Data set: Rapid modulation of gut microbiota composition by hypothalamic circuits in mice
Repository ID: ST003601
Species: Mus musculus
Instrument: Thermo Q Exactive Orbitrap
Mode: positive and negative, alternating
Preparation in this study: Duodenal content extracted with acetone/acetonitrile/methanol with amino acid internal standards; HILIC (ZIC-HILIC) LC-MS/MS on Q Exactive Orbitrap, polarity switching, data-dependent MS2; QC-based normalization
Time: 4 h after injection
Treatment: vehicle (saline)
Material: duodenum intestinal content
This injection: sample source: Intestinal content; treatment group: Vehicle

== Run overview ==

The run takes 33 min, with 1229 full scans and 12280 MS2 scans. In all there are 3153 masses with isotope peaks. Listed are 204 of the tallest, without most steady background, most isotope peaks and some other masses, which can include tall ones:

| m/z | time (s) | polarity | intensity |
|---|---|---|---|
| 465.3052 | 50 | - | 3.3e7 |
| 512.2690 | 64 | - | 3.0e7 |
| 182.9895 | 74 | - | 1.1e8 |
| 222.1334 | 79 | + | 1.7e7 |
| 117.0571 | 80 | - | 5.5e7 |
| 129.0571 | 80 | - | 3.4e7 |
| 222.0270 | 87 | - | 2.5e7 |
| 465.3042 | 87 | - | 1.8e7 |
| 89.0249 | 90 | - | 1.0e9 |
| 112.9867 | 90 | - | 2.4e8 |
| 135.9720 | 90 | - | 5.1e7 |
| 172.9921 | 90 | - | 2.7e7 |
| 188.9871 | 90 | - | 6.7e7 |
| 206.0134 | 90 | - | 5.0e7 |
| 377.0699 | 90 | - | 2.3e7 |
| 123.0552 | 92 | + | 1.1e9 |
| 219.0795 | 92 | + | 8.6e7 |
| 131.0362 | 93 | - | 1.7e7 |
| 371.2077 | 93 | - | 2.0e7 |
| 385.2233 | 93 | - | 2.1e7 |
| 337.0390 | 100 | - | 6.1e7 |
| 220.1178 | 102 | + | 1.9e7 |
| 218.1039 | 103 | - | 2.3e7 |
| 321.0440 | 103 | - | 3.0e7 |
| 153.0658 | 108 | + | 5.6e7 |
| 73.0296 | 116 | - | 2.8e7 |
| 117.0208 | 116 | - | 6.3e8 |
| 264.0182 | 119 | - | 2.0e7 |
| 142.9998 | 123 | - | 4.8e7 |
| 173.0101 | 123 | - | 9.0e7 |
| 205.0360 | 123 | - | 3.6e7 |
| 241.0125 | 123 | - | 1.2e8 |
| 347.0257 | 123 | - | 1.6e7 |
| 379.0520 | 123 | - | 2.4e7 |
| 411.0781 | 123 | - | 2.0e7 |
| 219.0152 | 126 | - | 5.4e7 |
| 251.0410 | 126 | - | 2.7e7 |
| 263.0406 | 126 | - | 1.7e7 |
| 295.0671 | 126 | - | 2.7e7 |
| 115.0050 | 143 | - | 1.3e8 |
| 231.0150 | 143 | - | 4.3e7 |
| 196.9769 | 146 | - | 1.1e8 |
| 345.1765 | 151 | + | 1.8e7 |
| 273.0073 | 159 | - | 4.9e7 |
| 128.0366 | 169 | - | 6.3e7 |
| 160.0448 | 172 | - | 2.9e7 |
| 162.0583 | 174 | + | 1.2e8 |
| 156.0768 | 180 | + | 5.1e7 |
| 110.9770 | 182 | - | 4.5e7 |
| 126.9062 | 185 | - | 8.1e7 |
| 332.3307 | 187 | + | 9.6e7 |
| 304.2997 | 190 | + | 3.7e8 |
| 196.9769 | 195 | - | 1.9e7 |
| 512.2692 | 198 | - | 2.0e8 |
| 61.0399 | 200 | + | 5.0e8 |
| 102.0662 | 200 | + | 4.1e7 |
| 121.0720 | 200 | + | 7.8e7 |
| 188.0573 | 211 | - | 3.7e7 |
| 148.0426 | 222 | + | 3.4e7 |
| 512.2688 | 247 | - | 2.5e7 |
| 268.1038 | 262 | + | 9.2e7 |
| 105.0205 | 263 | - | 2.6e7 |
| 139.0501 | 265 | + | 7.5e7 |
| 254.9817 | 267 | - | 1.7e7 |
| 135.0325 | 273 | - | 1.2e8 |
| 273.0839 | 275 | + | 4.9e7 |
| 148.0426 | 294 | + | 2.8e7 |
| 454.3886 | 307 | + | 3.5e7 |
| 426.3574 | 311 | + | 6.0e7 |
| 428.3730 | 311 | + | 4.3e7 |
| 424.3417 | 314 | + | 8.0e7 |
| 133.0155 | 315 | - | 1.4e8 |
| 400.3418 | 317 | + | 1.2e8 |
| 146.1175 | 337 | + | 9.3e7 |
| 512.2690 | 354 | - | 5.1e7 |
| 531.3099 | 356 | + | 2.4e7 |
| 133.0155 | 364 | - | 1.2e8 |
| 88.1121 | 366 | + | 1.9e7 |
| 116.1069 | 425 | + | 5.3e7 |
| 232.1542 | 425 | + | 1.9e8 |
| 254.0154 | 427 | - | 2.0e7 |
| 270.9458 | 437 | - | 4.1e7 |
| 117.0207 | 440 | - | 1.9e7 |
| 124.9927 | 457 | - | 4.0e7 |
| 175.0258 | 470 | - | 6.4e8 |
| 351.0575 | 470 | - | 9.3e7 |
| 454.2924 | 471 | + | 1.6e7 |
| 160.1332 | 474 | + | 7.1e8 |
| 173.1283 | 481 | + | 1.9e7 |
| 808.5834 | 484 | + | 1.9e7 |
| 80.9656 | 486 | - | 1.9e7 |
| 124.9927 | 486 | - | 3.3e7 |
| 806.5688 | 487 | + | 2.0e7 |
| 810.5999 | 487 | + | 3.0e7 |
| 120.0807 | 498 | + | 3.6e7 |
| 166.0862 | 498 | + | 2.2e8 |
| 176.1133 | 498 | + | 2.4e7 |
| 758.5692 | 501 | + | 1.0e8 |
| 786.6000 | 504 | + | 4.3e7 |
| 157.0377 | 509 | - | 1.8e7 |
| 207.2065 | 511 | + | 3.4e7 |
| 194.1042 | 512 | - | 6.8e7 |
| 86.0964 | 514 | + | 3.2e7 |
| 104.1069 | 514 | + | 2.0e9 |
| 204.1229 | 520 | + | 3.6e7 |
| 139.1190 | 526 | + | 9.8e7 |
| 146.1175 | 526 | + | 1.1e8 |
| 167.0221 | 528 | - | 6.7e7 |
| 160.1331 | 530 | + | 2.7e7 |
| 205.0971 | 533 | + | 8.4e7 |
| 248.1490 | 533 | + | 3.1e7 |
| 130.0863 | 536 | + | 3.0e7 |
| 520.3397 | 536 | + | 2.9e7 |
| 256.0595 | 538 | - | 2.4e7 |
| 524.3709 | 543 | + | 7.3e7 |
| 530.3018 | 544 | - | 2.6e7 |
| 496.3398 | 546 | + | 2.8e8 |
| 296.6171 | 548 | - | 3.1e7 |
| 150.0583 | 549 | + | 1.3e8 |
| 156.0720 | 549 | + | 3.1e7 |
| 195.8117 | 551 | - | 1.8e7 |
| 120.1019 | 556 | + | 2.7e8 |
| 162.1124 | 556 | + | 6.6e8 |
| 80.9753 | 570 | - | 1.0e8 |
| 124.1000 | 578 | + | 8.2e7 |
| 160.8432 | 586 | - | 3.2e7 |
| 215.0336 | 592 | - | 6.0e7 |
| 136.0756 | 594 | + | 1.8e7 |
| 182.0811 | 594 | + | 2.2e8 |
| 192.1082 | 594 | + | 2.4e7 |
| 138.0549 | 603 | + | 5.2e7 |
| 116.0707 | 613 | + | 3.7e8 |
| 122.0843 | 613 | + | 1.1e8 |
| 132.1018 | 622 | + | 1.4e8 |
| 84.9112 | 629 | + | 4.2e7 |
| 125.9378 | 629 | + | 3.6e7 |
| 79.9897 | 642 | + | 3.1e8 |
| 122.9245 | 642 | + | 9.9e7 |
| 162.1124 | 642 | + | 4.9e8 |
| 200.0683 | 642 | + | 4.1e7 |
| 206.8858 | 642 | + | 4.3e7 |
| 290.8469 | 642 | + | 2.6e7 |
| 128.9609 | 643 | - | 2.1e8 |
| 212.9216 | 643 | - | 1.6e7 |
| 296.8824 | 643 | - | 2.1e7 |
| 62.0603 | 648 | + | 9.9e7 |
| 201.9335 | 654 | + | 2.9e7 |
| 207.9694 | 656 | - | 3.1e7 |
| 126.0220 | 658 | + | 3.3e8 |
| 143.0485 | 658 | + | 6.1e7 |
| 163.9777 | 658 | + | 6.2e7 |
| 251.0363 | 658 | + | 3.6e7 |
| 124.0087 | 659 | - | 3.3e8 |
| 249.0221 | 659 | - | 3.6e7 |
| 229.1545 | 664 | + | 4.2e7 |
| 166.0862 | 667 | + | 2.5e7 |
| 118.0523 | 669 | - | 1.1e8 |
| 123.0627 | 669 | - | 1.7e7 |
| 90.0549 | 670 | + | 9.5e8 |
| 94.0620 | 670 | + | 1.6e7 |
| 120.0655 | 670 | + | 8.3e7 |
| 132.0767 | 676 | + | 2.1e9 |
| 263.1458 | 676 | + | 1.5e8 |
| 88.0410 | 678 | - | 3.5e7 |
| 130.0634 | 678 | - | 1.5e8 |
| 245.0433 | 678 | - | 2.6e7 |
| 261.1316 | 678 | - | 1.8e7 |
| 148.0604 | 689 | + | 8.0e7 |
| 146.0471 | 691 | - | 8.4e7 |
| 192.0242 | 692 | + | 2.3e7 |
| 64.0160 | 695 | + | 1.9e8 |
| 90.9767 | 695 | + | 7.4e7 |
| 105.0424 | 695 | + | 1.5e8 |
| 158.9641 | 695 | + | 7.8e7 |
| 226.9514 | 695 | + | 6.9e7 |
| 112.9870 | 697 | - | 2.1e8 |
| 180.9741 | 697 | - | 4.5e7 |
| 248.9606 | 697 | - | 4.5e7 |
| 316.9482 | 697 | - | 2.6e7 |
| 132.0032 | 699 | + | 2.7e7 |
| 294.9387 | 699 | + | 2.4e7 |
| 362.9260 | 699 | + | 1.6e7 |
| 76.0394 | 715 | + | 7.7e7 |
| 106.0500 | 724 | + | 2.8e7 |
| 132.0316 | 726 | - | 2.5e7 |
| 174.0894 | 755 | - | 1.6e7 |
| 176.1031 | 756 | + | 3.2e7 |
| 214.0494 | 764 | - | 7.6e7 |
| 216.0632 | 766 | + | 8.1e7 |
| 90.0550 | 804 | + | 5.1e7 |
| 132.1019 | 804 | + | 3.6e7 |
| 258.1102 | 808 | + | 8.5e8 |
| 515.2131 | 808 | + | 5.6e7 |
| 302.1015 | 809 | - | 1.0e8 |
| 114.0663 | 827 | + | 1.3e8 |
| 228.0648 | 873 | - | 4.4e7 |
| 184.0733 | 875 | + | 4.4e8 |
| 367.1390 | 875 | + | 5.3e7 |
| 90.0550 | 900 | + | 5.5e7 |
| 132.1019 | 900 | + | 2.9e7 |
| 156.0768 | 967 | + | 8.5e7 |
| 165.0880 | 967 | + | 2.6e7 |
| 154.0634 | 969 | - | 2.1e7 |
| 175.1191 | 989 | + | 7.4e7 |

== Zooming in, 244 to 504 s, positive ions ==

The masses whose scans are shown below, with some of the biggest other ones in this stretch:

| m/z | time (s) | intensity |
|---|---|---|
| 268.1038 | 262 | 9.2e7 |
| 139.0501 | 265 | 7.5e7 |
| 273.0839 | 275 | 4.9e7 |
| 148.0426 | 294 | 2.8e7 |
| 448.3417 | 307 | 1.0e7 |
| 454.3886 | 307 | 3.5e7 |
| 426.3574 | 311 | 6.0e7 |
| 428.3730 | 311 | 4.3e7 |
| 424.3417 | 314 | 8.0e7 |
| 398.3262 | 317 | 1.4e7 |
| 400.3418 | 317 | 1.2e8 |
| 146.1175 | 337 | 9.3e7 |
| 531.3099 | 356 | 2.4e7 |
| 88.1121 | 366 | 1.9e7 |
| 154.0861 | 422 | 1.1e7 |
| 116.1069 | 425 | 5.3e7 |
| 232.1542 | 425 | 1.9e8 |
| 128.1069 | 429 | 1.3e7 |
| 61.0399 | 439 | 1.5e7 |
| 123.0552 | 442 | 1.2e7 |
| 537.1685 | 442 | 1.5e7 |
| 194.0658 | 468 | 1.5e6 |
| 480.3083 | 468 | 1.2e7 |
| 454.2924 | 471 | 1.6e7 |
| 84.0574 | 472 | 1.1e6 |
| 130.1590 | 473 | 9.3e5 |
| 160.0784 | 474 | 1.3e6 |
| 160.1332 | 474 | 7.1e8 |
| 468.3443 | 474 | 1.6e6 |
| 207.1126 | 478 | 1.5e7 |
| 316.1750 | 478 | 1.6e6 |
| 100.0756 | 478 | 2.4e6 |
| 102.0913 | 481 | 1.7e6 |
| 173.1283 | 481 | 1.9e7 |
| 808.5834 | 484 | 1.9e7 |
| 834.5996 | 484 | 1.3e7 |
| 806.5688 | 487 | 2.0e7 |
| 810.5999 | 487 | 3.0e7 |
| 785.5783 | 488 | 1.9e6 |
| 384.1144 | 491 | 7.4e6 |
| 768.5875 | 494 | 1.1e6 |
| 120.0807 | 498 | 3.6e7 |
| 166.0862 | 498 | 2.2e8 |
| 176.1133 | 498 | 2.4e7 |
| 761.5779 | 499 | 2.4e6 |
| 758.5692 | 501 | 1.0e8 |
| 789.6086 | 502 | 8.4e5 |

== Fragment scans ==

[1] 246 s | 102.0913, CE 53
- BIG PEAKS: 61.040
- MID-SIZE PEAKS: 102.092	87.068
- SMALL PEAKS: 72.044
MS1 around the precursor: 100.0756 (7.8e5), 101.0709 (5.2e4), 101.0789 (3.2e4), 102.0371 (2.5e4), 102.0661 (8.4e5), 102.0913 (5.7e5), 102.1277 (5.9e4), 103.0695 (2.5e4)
Tentative composition C5H12NO+. Some main peaks are unassigned, so the spectrum may be mixed. The spectrum may be mixed.

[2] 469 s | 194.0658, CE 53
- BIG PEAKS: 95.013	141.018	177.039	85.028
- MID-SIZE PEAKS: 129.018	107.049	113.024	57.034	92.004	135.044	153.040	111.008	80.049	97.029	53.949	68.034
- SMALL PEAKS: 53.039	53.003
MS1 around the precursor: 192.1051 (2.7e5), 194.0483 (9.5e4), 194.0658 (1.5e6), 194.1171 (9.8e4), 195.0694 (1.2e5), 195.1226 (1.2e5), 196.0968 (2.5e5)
[M+NH4]+ of C6H8O6, probably Ascorbic acid, O=C1OC(C(O)CO)C(O)=C1O. Estimated probability 0.73.
Possible structures for C6H8O6 [M+NH4]+ (probability): Ascorbic acid, O=C1OC(C(O)CO)C(O)=C1O (0.73); O=C1OC(CO)C(O)C(O)C1=O (0.05); 3-(1,2-dihydroxyethyl)-4,5-dihydroxy-3H-furan-2-one, O=C1OC(O)=C(O)C1C(O)CO (0.04); none of these (0.18)
Annotated peaks: 53.003 C3HO+; 53.039 C4H5+; 57.034 C3H5O+; 85.028 C4H5O2+; 95.013 C5H3O2+; 97.029 C5H5O2+; 111.008 C5H3O3+; 113.024 C5H5O3+; 129.018 C5H5O4+; 141.018 C6H5O4+ (loss of 2 H2O + NH3); 153.040 C4H9O6+ (loss of C2H3N); 177.039 C6H9O6+ (loss of NH3)

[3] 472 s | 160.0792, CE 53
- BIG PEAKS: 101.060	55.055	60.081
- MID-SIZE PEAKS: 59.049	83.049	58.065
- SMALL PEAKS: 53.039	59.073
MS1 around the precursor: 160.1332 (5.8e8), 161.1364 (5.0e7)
By mass alone: 83.049 C5H7O+, 60.081 C3H10N+, 59.049 C3H7O+, 58.065 C3H8N+, 55.055 C4H7+. The spectrum may be mixed.

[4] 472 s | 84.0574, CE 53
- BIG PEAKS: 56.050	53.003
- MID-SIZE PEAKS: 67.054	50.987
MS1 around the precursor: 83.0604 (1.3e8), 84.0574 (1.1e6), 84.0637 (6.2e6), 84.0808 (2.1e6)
C3H6N3+; most likely C3H5N3 as [M+H]+. No structure assigned. The spectrum may be mixed.

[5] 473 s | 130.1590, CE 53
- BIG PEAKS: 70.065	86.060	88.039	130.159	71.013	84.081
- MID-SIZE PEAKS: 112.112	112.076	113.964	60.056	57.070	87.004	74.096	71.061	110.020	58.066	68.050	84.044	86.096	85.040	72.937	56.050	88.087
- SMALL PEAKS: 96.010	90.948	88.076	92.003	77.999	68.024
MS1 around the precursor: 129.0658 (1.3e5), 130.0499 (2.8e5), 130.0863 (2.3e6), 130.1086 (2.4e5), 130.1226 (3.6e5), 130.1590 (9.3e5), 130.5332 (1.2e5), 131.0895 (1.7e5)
The ion is C8H20N+. Some main peaks are unassigned, so the spectrum may be mixed. The spectrum may be mixed.

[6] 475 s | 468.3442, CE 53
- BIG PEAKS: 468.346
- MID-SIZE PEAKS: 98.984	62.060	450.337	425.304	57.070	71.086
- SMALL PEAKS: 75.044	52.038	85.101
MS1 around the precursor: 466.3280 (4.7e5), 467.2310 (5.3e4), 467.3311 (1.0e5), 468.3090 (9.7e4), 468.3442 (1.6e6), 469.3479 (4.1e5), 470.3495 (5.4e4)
Tentatively the lipid LPE O-18:0 (C23H50NO6P, [M+H]+). Estimated probability 0.62.
Annotated peaks: 57.070 C4H9+; 62.060 C2H8NO+; 71.086 C5H11+; 75.044 C3H7O2+; 85.101 C6H13+; 98.984 H4O4P+; 425.304 C21H46O6P+ (loss of C2H5N); 468.346 C23H51NO6P+ (precursor)

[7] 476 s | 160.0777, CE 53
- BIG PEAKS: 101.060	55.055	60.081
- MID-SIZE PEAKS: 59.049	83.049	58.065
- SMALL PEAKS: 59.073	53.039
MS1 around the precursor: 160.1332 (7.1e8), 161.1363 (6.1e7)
By mass alone: 83.049 C5H7O+, 60.081 C3H10N+, 59.049 C3H7O+, 58.065 C3H8N+, 55.055 C4H7+. The spectrum may be mixed.

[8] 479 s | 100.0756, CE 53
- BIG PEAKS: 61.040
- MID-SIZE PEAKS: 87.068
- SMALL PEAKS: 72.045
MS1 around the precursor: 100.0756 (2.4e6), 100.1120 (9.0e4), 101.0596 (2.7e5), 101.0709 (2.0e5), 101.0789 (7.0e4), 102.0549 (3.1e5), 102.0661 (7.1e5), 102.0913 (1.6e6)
Tentative composition C5H10NO+. May be an in-source fragment. Some main peaks are unassigned, so the spectrum may be mixed.

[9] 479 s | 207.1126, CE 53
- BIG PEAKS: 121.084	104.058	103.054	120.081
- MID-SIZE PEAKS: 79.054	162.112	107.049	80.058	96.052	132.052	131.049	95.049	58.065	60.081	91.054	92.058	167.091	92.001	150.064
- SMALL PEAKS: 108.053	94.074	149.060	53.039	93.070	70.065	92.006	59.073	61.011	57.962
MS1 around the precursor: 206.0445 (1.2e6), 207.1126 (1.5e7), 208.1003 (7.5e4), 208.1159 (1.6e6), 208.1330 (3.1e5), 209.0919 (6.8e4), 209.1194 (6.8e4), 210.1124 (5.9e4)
C11H15N2O2+; most likely C11H14N2O2 as [M+H]+. No structure assigned. Estimated probability 0.96. Class: Carboxylic acids and derivatives.
Possible structures for C11H14N2O2 [M+H]+ (probability): CC(N)=NC(Cc1ccccc1)C(=O)O (in silico) (0.14); none of these (0.86)
Annotated peaks: 58.065 C3H8N+; 60.081 C3H10N+; 79.054 C6H7+; 91.054 C7H7+; 95.049 C6H7O+; 103.054 C8H7+; 107.049 C7H7O+; 120.081 C8H10N+ (loss of C3H5NO2); 131.049 C9H7O+ (loss of C2H8N2O); 149.060 C9H9O2+ (loss of C2H6N2)

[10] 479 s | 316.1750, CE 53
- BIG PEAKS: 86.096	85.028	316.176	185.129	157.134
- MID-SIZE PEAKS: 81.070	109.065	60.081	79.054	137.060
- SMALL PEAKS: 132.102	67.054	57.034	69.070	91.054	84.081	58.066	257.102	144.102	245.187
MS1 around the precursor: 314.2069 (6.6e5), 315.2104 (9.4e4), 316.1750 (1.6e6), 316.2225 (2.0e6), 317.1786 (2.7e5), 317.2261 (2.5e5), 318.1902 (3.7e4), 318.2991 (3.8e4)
Tentatively the lipid CAR 8:2;O2 (C15H25NO6, [M+H]+). Estimated probability 0.75. The spectrum may be mixed.
Annotated peaks: 60.081 C3H10N+; 67.054 C5H7+; 79.054 C6H7+; 81.070 C6H9+; 85.028 C4H5O2+; 86.096 C5H12N+; 109.065 C7H9O+; 132.102 C6H14NO2+; 137.060 C8H9O2+; 316.176 C15H26NO6+ (precursor)

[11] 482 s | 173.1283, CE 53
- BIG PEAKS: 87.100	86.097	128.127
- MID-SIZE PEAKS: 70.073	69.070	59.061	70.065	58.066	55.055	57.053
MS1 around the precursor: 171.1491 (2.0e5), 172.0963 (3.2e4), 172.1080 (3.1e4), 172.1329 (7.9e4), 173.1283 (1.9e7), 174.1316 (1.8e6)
C8H17N2O2+; most likely C8H16N2O2 as [M+H]+. No structure assigned. Some main peaks are unassigned, so the spectrum may be mixed.

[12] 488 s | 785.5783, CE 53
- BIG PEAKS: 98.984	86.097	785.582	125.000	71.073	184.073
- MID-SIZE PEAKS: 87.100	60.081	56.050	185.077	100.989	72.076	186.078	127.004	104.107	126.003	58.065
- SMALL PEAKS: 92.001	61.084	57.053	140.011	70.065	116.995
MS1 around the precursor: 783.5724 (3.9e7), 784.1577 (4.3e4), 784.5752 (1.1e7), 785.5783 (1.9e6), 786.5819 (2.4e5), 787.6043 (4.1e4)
By mass alone: 104.107 C5H14NO+, 86.097 C5H12N+, 60.081 C3H10N+, 58.065 C3H8N+, 56.050 C3H6N+.

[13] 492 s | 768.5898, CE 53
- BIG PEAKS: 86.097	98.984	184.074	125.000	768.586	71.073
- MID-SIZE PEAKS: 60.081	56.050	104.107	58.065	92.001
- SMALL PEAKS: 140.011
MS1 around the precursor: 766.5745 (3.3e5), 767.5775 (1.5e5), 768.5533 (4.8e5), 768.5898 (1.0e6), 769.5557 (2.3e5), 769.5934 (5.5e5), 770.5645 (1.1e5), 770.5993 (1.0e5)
Level 3: PC O-36:4 | C44H82NO7P | [M+H]+.
Annotated peaks: 56.050 C3H6N+; 58.065 C3H8N+; 60.081 C3H10N+; 86.097 C5H12N+; 98.984 H4O4P+; 104.107 C5H14NO+; 125.000 C2H6O4P+; 184.074 C5H15NO4P+; 768.586 C44H83NO7P+ (precursor)

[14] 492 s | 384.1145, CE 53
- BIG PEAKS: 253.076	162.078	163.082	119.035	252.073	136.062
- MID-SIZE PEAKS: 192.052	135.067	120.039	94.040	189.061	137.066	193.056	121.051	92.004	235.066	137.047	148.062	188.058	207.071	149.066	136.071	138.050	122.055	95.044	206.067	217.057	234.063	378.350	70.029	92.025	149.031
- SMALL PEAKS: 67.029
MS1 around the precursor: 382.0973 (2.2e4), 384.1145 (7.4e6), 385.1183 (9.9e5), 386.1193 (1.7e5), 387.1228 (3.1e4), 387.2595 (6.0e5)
C14H18N5O8+; most likely C14H17N5O8 as [M+H]+. No structure assigned. A better scan would help confirm this. Estimated probability 0.81.
Possible structures for C14H17N5O8 [M+H]+ (probability): S-N6-succinyladenosine, O=C(O)CC(Nc1ncnc2c1ncn2C1OC(CO)C(O)C1O)C(=O)O (0.25); none of these (0.75)
Annotated peaks: 67.029 C3H3N2+; 70.029 C3H4NO+; 92.025 C4H2N3+; 94.040 C4H4N3+; 119.035 C5H3N4+; 121.051 C5H5N4+; 135.067 C6H7N4+; 136.062 C5H6N5+; 137.047 C5H5N4O+; 148.062 C6H6N5+; 162.078 C7H8N5+; 188.058 C8H6N5O+; 192.052 C7H6N5O2+; 206.067 C8H8N5O2+; 217.057 C6H9N4O5+; 234.063 C9H8N5O3+; 252.073 C9H10N5O4+

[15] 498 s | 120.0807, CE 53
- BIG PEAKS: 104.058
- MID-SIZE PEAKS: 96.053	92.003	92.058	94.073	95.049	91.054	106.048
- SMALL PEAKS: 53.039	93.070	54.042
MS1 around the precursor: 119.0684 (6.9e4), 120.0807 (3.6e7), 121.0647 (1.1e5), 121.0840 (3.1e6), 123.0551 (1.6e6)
The ion is C8H10N+. May be an in-source fragment. Some main peaks are unassigned, so the spectrum may be mixed.

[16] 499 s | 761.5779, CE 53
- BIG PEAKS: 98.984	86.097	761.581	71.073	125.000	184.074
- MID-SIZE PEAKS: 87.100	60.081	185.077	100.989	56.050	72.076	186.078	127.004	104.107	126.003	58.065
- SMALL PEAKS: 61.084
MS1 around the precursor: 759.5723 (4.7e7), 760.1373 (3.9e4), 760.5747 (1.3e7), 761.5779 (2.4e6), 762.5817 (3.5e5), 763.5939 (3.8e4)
By mass alone: 104.107 C5H14NO+, 86.097 C5H12N+, 60.081 C3H10N+, 58.065 C3H8N+, 56.050 C3H6N+.

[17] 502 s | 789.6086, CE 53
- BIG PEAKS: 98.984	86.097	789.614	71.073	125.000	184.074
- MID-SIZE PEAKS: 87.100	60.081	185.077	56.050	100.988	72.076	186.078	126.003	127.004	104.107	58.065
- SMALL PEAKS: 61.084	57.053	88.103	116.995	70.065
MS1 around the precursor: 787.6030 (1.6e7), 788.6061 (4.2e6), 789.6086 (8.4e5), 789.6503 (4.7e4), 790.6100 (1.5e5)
Tentative composition C43H86N2O8P+.
Annotated peaks: 56.050 C3H6N+; 58.065 C3H8N+; 60.081 C3H10N+; 86.097 C5H12N+; 98.984 H4O4P+; 104.107 C5H14NO+; 125.000 C2H6O4P+; 184.074 C5H15NO4P+; 789.614 C43H86N2O8P+ (precursor)

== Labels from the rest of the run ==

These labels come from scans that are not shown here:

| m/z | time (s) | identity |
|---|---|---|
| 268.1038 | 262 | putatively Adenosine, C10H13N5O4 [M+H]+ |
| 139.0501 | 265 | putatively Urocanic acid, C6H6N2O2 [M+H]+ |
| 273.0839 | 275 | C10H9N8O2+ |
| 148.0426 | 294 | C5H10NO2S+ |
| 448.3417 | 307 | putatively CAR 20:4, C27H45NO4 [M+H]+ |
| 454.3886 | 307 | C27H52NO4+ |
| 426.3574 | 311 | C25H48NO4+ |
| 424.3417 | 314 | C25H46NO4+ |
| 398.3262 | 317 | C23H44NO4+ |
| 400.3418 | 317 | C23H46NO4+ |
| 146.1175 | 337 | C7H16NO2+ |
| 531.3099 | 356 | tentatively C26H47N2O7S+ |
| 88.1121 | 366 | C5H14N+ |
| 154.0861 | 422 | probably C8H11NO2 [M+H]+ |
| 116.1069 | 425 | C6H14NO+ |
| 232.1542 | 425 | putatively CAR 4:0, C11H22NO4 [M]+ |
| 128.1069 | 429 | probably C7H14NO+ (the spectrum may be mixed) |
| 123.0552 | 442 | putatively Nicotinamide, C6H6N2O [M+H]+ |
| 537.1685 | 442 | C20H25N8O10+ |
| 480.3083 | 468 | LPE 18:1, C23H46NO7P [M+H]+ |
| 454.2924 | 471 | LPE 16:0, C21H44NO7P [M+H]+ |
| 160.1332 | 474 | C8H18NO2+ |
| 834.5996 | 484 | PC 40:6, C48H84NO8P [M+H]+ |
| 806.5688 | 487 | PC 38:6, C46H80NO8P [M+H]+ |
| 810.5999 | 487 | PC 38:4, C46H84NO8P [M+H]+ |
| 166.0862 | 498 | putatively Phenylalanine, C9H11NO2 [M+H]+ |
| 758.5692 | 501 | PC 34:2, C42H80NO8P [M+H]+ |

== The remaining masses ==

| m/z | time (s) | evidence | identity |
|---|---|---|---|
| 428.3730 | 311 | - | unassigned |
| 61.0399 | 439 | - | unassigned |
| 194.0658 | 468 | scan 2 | likely Ascorbic acid, C6H8O6 [M+NH4]+ |
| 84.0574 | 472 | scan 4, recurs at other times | probably C3H5N3 [M+H]+ (the spectrum may be mixed) (perhaps background, or a peak's tail) |
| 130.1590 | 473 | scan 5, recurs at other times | probably C8H20N+ (the spectrum may be mixed) (perhaps background, or a peak's tail) |
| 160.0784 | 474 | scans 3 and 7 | unassigned |
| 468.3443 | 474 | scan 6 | tentatively LPE O-18:0, C23H50NO6P [M+H]+ |
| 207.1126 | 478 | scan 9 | probably C11H14N2O2 [M+H]+ |
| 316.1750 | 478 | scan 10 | tentatively CAR 8:2;O2, C15H25NO6 [M+H]+ (the spectrum may be mixed) |
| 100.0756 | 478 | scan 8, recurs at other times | tentatively C5H10NO+ (the spectrum may be mixed) (perhaps background, or a peak's tail) |
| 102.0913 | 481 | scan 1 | tentatively C5H12NO+ (the spectrum may be mixed) |
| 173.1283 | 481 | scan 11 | probably C8H16N2O2 [M+H]+ (the spectrum may be mixed) |
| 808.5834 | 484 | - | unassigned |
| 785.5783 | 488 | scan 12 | unassigned |
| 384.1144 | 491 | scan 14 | probably C14H17N5O8 [M+H]+ |
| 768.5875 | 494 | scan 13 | PC O-36:4, C44H82NO7P [M+H]+ |
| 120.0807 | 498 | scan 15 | probably C8H10N+ (the spectrum may be mixed) |
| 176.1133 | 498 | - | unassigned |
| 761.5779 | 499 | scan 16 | unassigned |
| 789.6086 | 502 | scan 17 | tentatively C43H86N2O8P+ |